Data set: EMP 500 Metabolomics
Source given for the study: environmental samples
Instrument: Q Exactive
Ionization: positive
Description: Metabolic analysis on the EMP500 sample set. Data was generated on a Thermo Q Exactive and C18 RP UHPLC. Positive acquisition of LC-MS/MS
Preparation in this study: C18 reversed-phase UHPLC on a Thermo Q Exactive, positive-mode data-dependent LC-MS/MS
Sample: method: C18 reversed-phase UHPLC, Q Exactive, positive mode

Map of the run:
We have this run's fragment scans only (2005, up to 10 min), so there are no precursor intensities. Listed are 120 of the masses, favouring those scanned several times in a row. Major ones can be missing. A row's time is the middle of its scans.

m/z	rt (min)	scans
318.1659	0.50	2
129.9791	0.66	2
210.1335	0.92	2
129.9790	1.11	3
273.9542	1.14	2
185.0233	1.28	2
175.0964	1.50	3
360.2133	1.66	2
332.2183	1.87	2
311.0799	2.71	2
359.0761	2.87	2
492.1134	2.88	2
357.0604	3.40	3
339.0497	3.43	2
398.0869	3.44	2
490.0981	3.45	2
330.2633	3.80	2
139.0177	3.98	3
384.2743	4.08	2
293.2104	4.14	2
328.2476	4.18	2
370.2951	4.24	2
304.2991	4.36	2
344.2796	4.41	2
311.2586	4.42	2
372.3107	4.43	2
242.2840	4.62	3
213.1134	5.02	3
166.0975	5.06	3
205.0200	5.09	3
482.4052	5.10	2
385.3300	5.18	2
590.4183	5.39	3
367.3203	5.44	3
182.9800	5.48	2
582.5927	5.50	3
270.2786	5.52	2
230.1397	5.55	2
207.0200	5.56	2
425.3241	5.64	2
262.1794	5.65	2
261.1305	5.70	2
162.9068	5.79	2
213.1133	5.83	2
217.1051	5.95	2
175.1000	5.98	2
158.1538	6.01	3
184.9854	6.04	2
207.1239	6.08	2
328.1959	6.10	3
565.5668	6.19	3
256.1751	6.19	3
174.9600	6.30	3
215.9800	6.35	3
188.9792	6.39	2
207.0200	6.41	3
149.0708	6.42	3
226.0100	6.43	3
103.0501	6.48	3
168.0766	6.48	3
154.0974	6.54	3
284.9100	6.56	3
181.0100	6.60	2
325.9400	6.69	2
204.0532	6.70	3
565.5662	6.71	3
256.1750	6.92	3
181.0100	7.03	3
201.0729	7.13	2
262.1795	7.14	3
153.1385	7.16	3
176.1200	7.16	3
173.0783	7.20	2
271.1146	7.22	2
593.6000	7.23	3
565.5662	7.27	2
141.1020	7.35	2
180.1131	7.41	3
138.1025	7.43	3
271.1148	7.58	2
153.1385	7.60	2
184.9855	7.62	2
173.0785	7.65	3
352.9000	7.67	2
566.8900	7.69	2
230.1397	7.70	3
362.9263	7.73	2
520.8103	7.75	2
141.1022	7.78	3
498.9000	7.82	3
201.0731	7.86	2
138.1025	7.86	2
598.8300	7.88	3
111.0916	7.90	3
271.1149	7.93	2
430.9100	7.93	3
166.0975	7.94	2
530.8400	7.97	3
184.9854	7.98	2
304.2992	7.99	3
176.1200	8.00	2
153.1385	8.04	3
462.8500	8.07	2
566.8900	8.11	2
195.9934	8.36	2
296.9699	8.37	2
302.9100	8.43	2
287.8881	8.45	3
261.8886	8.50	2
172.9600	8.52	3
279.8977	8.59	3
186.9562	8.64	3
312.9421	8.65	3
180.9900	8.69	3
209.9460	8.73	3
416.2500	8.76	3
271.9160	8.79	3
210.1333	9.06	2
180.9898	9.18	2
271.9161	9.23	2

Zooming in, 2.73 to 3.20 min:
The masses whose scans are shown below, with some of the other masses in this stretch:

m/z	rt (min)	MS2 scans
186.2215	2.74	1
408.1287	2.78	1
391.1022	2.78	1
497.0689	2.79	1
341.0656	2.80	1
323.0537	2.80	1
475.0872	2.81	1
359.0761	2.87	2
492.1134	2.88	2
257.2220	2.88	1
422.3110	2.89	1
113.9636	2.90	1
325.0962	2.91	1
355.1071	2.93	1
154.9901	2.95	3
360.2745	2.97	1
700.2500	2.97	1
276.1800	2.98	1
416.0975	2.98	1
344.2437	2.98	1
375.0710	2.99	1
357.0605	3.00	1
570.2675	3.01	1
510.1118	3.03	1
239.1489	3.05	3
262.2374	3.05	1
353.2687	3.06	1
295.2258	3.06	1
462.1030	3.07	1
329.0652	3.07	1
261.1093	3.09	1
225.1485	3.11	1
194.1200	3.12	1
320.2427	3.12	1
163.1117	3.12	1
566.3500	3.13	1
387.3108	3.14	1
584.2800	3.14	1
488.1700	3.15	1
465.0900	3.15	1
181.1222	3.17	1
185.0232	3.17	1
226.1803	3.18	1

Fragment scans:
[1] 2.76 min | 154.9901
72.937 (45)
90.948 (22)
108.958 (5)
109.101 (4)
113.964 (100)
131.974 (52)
Reads as inorganic or metal-containing ion. Estimated probability 0.80.

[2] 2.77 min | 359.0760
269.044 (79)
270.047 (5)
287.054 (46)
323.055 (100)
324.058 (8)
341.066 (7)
Likely formula C18H14O8 ([M+H]+, ion C18H15O8+). Estimated probability 0.89.
Assigned peaks: 341.066 C18H13O7+ (H2O lost) | 323.055 C18H11O6+ (2 H2O lost) | 287.054 C15H11O6+ (C3H4O2 lost) | 269.044 C15H9O5+ (C3H6O3 lost)

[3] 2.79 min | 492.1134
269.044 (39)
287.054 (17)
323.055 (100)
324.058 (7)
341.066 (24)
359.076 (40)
Tentatively Cc1cc(O)c(CO)c2c1C(=O)Oc1c(COC(=O)C=CC(=O)O)c(O)c(C(=O)O)c(C)c1O2 or a related isomer (C22H18O12, [M+NH4]+). Estimated probability 0.68.
Candidates, with the chance of each: Cc1cc(O)c(CO)c2c1C(=O)Oc1c(COC(=O)C=CC(=O)O)c(O)c(C(=O)O)c(C)c1O2 as [M+NH4]+, p=39% | Cc1cc(O)c(CO)c2c1C(=O)Oc1c(CO)c(O)c(C(=O)NC(CC(=O)O)C(=O)O)c(C)c1O2 as [M+H]+ (in silico), p=9% | something else, p=52%
Assigned peaks: 359.076 C18H15O8+ (C4H7NO4 lost) | 341.066 C18H13O7+ (C4H9NO5 lost) | 323.055 C18H11O6+ (C4H11NO6 lost) | 287.054 C15H11O6+ | 269.044 C15H9O5+

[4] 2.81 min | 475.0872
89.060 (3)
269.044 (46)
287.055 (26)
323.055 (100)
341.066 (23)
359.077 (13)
Appears at about the same time as scan 3, and the two masses fit one molecule, C22H18O12, as [M+NH4]+ there and [M+H]+ here. [M+H]+ of C22H18O12; probably Cc1cc(O)c(CO)c2c1C(=O)Oc1c(COC(=O)C=CC(=O)O)c(O)c(C(=O)O)c(C)c1O2 or a near isomer. Estimated probability 0.86.
Candidates for C22H18O12 [M+H]+, with the chance of each: Cc1cc(O)c(CO)c2c1C(=O)Oc1c(COC(=O)C=CC(=O)O)c(O)c(C(=O)O)c(C)c1O2, p=45% | something else, p=55%
Assigned peaks: 359.077 C18H15O8+ (C4H4O4 lost) | 341.066 C18H13O7+ (C4H6O5 lost) | 323.055 C18H11O6+ (C4H8O6 lost) | 287.055 C15H11O6+ (C7H8O6 lost) | 269.044 C15H9O5+

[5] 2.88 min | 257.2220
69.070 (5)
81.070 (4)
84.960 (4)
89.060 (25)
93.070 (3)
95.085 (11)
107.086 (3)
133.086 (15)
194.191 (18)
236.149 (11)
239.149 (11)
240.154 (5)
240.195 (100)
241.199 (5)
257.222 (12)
Tentative composition C14H29N2O2+. Estimated probability 0.90.
Assigned peaks: 257.222 C14H29N2O2+ precursor | 240.195 C14H26NO2+ (NH3 lost) | 194.191 C13H24N+ (CH5NO2 lost) | 95.085 C7H11+ (C7H18N2O2 lost) | 69.070 C5H9+ (C9H20N2O2 lost)

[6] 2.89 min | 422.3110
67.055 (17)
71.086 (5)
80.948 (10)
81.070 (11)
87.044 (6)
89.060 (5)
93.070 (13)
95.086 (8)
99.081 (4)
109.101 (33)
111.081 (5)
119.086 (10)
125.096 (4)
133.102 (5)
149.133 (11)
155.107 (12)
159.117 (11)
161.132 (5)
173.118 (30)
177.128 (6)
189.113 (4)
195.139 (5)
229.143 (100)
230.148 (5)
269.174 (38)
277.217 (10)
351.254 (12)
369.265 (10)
Likely the lipid MG 18:1;O3 (C21H40O7, [M+NH4]+). Estimated probability 0.72.
Assigned peaks: 369.265 C21H37O5+ (2 H2O + NH3 lost) | 351.254 C21H35O4+ | 277.217 C18H29O2+ | 229.143 C12H21O4+ | 195.139 C12H19O2+ | 189.113 C9H17O4+ | 177.128 C12H17O+ | 173.118 C9H17O3+ | 161.132 C12H17+ | 159.117 C12H15+ | 155.107 C9H15O2+ | 149.133 C11H17+ | 133.102 C10H13+ | 125.096 C8H13O+ | 119.086 C9H11+ | 111.081 C7H11O+ | 109.101 C8H13+ | 99.081 C6H11O+ | 95.086 C7H11+ | 93.070 C7H9+ | 89.060 C4H9O2+ | 87.044 C4H7O2+ | 81.070 C6H9+ | 71.086 C5H11+ | 67.055 C5H7+

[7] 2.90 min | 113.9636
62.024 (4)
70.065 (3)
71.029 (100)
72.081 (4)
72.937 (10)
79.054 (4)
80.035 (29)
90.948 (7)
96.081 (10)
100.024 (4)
Reads as iron adduct ion (FeC2H4NO+). This scan alone may not settle the call. Estimated probability 0.95.

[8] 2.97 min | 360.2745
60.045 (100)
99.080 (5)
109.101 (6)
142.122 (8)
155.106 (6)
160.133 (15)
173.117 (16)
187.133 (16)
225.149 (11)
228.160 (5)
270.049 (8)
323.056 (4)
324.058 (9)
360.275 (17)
Likely formula C19H37NO5 ([M+H]+, ion C19H38NO5+). Estimated probability 0.85.
Assigned peaks: 360.275 C19H38NO5+ precursor | 228.160 C12H22NO3+ (C7H16O2 lost) | 187.133 C10H19O3+ (C9H19NO2 lost) | 173.117 C9H17O3+ (C10H21NO2 lost) | 160.133 C8H18NO2+ | 155.106 C9H15O2+ | 142.122 C8H16NO+ | 109.101 C8H13+ | 99.080 C6H11O+ | 60.045 C2H6NO+

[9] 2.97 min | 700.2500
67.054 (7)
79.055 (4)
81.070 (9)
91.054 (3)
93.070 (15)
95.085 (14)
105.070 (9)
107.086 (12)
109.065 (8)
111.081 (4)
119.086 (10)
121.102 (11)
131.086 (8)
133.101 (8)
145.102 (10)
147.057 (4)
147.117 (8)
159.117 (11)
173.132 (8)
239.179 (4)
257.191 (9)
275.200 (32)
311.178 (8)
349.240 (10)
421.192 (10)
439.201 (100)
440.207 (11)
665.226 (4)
Fragments with one fitting formula: 173.132 C13H17+, 159.117 C12H15+, 147.117 C11H15+, 145.102 C11H13+, 133.101 C10H13+, 131.086 C10H11+, 121.102 C9H13+, 119.086 C9H11+, 109.065 C7H9O+, 107.086 C8H11+, 105.070 C8H9+, 95.085 C7H11+, 93.070 C7H9+, 81.070 C6H9+, 67.054 C5H7+.

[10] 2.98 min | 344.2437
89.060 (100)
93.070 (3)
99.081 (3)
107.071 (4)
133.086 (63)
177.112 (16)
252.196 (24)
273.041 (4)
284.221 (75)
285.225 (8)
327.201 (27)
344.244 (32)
Tentative composition C18H34NO5+. This scan alone may not settle the call. Estimated probability 0.80.
Assigned peaks: 344.244 C18H34NO5+ precursor | 284.221 C16H30NO3+ (C2H4O2 lost) | 252.196 C15H26NO2+ (C3H8O3 lost)

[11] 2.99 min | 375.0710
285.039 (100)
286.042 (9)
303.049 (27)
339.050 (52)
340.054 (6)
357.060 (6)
[M+H]+ of C18H14O9; best candidate, uncertain: Protocetraric acid, Cc1cc(O)c(C=O)c2c1C(=O)Oc1c(CO)c(O)c(C(=O)O)c(C)c1O2. Estimated probability 0.59.
Candidates for C18H14O9 [M+H]+, with the chance of each: Protocetraric acid, Cc1cc(O)c(C=O)c2c1C(=O)Oc1c(CO)c(O)c(C(=O)O)c(C)c1O2, p=59% | something else, p=41%
Assigned peaks: 357.060 C18H13O8+ (H2O lost) | 339.050 C18H11O7+ (2 H2O lost) | 303.049 C15H11O7+ (C3H4O2 lost) | 285.039 C15H9O6+ (C3H6O3 lost)

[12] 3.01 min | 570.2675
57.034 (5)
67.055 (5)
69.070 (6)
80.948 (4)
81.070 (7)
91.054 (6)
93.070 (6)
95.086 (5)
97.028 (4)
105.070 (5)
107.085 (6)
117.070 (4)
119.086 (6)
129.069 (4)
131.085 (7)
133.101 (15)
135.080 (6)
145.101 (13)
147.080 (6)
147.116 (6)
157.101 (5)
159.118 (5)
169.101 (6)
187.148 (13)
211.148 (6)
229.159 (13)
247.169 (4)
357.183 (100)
Fragments with one fitting formula: 169.101 C13H13+, 147.116 C11H15+, 145.101 C11H13+, 135.080 C9H11O+, 133.101 C10H13+, 131.085 C10H11+, 119.086 C9H11+, 107.085 C8H11+, 105.070 C8H9+, 95.086 C7H11+, 93.070 C7H9+, 91.054 C7H7+, 81.070 C6H9+, 69.070 C5H9+. Formula candidates: C24H45NO12P+ 0.14.

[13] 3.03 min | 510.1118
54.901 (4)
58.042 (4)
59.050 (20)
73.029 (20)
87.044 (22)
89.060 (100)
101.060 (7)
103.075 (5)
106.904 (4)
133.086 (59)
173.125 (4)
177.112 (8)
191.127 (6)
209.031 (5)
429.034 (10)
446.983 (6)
Fragments with one fitting formula: 133.086 C6H13O3+, 103.075 C5H11O2+, 101.060 C5H9O2+, 89.060 C4H9O2+, 87.044 C4H7O2+, 73.029 C3H5O2+, 59.050 C3H7O+. Possible markers: 133.086 (polyethylene glycol unit), 89.060 (polyethylene glycol unit). Formula candidates: C15H28NO16S+ 0.10.

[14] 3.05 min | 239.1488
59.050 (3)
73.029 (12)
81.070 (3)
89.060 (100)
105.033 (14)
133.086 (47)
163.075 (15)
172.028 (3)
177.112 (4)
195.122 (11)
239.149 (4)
[M+H]+ of C10H22O6; best candidate, uncertain: pentaethylene glycol, OCCOCCOCCOCCOCCO. Estimated probability 0.65.
Candidates for C10H22O6 [M+H]+, with the chance of each: pentaethylene glycol, OCCOCCOCCOCCOCCO, p=65% | something else, p=35%
Assigned peaks: 239.149 C10H23O6+ precursor | 195.122 C8H19O5+ (C2H4O lost) | 133.086 C6H13O3+ (C4H10O3 lost) | 105.033 C7H5O+ | 89.060 C4H9O2+ (C6H14O4 lost) | 73.029 C3H5O2+

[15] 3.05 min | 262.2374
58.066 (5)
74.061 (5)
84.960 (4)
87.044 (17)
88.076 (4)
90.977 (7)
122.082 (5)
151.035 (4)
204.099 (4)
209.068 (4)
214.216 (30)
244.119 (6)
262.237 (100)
Tentative composition C14H32NO3+. Estimated probability 0.75.
Candidates for C14H32NO3 [M]+, with the chance of each: CCCCCCCCCC[N+](CO)(CO)CCO (in silico), p=8% | CCCCCCCCCC[N+](O)(CCO)CCO (in silico), p=5% | something else, p=87%
Assigned peaks: 262.237 C14H32NO3+ precursor | 214.216 C13H28NO+ (CH4O2 lost) | 122.082 C4H12NO3+ (C10H20 lost) | 88.076 C4H10NO+ (C10H22O2 lost) | 87.044 C4H7O2+ | 74.061 C3H8NO+ (C11H24O2 lost) | 58.066 C3H8N+

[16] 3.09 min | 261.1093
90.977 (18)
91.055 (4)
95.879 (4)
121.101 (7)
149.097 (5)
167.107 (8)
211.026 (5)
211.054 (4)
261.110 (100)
Tentative composition C13H18NaO4+. This scan alone may not settle the call.

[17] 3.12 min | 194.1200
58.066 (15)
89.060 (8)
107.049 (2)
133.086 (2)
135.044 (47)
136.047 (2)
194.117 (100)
Likely formula C11H15NO2 ([M+H]+, ion C11H16NO2+). Estimated probability 0.84.
Candidates for C11H15NO2 [M+H]+, with the chance of each: Butyl 4-aminobenzoate, CCCCOC(=O)c1ccc(N)cc1, p=20% | pentyl pyridine-4-carboxylate, CCCCCOC(=O)c1ccncc1, p=4% | something else, p=76%
Assigned peaks: 194.117 C11H16NO2+ precursor | 135.044 C8H7O2+ (C3H9N lost) | 58.066 C3H8N+ (C8H8O2 lost)

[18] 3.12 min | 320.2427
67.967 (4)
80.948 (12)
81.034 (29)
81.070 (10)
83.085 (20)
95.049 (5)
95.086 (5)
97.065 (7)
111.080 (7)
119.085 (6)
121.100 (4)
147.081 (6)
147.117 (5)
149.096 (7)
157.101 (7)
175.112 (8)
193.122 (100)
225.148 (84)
Tentative composition C16H34NO5+. Another ion of the same compound would help confirm this. Estimated probability 0.82.
Assigned peaks: 225.148 C13H21O3+ | 175.112 C12H15O+ | 157.101 C12H13+ | 149.096 C10H13O+ | 147.117 C11H15+ | 147.081 C10H11O+ | 121.100 C9H13+ | 119.085 C9H11+ | 111.080 C7H11O+ | 97.065 C6H9O+ | 95.086 C7H11+ | 95.049 C6H7O+ | 83.085 C6H11+ | 81.070 C6H9+ | 81.034 C5H5O+

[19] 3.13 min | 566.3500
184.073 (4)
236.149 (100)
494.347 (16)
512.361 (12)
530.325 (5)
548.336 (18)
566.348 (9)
Tentative composition C31H52NO6S+. Estimated probability 0.51.
Assigned peaks: 566.348 C31H52NO6S+ precursor | 494.347 C28H48NO6+ (C3H4S lost) | 236.149 C10H22NO5+

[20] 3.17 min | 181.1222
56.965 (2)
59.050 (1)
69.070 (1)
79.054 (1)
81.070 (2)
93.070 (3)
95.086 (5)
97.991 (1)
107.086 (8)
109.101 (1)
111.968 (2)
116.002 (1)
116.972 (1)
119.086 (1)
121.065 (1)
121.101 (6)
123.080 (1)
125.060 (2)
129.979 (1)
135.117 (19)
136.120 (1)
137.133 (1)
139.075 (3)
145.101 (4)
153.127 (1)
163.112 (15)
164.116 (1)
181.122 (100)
Level 2: Dihydroactinidiolide | C11H16O2 | [M+H]+ | C1(C)(C)CCCC2(C)OC(=O)C=C12.
Assigned peaks: 181.122 C11H17O2+ precursor | 163.112 C11H15O+ (H2O lost) | 153.127 C10H17O+ (CO lost) | 145.101 C11H13+ (2 H2O lost) | 139.075 C8H11O2+ (C3H6 lost) | 137.133 C10H17+ (CO2 lost) | 135.117 C10H15+ (CH2O2 lost) | 125.060 C7H9O2+ (C4H8 lost) | 123.080 C8H11O+ (C3H6O lost) | 121.101 C9H13+ (C2H4O2 lost) | 119.086 C9H11+ (C2H6O2 lost) | 109.101 C8H13+ (C3H4O2 lost) | 107.086 C8H11+ (C3H6O2 lost) | 95.086 C7H11+ (C4H6O2 lost) | 93.070 C7H9+ (C4H8O2 lost) | 81.070 C6H9+ (C5H8O2 lost) | 69.070 C5H9+ (C6H8O2 lost) | 59.050 C3H7O+ (C8H10O lost)

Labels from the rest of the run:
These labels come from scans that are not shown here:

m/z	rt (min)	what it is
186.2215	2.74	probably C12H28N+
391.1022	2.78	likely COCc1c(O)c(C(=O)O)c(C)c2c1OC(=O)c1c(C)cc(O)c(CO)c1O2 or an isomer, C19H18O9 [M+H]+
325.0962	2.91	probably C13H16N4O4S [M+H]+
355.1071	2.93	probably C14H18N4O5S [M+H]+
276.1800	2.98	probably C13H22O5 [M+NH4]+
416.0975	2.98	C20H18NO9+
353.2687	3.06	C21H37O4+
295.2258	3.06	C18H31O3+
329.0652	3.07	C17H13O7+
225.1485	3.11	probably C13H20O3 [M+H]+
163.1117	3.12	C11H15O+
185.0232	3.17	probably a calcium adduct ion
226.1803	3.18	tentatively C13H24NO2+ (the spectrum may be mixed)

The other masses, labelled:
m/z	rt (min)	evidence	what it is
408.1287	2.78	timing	probably [M+NH4]+ of the molecule that gives 391.1022 (C19H18O9)
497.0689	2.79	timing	probably [M+Na]+ of the molecule that gives 475.0872 (C22H18O12)
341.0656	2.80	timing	probably [M+H-H2O]+ of the molecule that gives 359.0761 (C18H14O8)
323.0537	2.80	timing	probably [M+H-2H2O]+ of the molecule that gives 359.0761 (C18H14O8)
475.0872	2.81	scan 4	likely Cc1cc(O)c(CO)c2c1C(=O)Oc1c(COC(=O)C=CC(=O)O)c(O)c(C(=O)O)c(C)c1O2 or an isomer, C22H18O12 [M+H]+
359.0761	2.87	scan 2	probably C18H14O8 [M+H]+
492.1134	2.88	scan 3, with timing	probably [M+NH4]+ of the molecule that gives 475.0872 (C22H18O12)
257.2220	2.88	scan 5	tentatively C14H29N2O2+
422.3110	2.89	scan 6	likely MG 18:1;O3, C21H40O7 [M+NH4]+
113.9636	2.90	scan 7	probably an iron adduct ion
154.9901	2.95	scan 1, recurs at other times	probably an inorganic or metal-containing ion (perhaps background, or a peak's tail)
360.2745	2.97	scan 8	probably C19H37NO5 [M+H]+
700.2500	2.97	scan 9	no label
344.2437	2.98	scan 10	tentatively C18H34NO5+
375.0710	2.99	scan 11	tentatively Protocetraric acid, C18H14O9 [M+H]+
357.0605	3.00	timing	probably [M+H-H2O]+ of the molecule that gives 375.0710 (tentatively Protocetraric acid)
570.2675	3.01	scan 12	no label
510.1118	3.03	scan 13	no label
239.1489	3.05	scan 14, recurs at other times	tentatively pentaethylene glycol, C10H22O6 [M+H]+, usually a lab contaminant (perhaps background, or a peak's tail)
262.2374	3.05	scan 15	tentatively C14H32NO3+
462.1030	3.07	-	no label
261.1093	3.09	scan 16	tentatively C13H18NaO4+
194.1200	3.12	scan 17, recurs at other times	probably C11H15NO2 [M+H]+ (perhaps background, or a peak's tail)
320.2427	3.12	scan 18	tentatively C16H34NO5+
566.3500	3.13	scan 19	tentatively C31H52NO6S+
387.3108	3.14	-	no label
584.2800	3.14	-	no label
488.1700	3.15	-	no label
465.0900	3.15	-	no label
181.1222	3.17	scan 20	putatively Dihydroactinidiolide, C11H16O2 [M+H]+

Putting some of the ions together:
- At 2.78 min, 2 masses probably come from one molecule, likely COCc1c(O)c(C(=O)O)c(C)c2c1OC(=O)c1c(C)cc(O)c(CO)c1O2 or an isomer (C19H18O9): 391.1022 [M+H]+ and 408.1287 [M+NH4]+.
- At 2.81 min, 3 masses probably come from one molecule, likely Cc1cc(O)c(CO)c2c1C(=O)Oc1c(COC(=O)C=CC(=O)O)c(O)c(C(=O)O)c(C)c1O2 or an isomer (C22H18O12): 475.0872 [M+H]+, 497.0689 [M+Na]+ and 492.1134 [M+NH4]+.
- At 2.87 min, 3 masses probably come from one molecule, C18H14O8: 359.0761 [M+H]+, 341.0656 [M+H-H2O]+ and 323.0537 [M+H-2H2O]+.
- At 2.99 min, 2 masses probably come from one molecule, tentatively Protocetraric acid (C18H14O9): 375.0710 [M+H]+ and 357.0605 [M+H-H2O]+.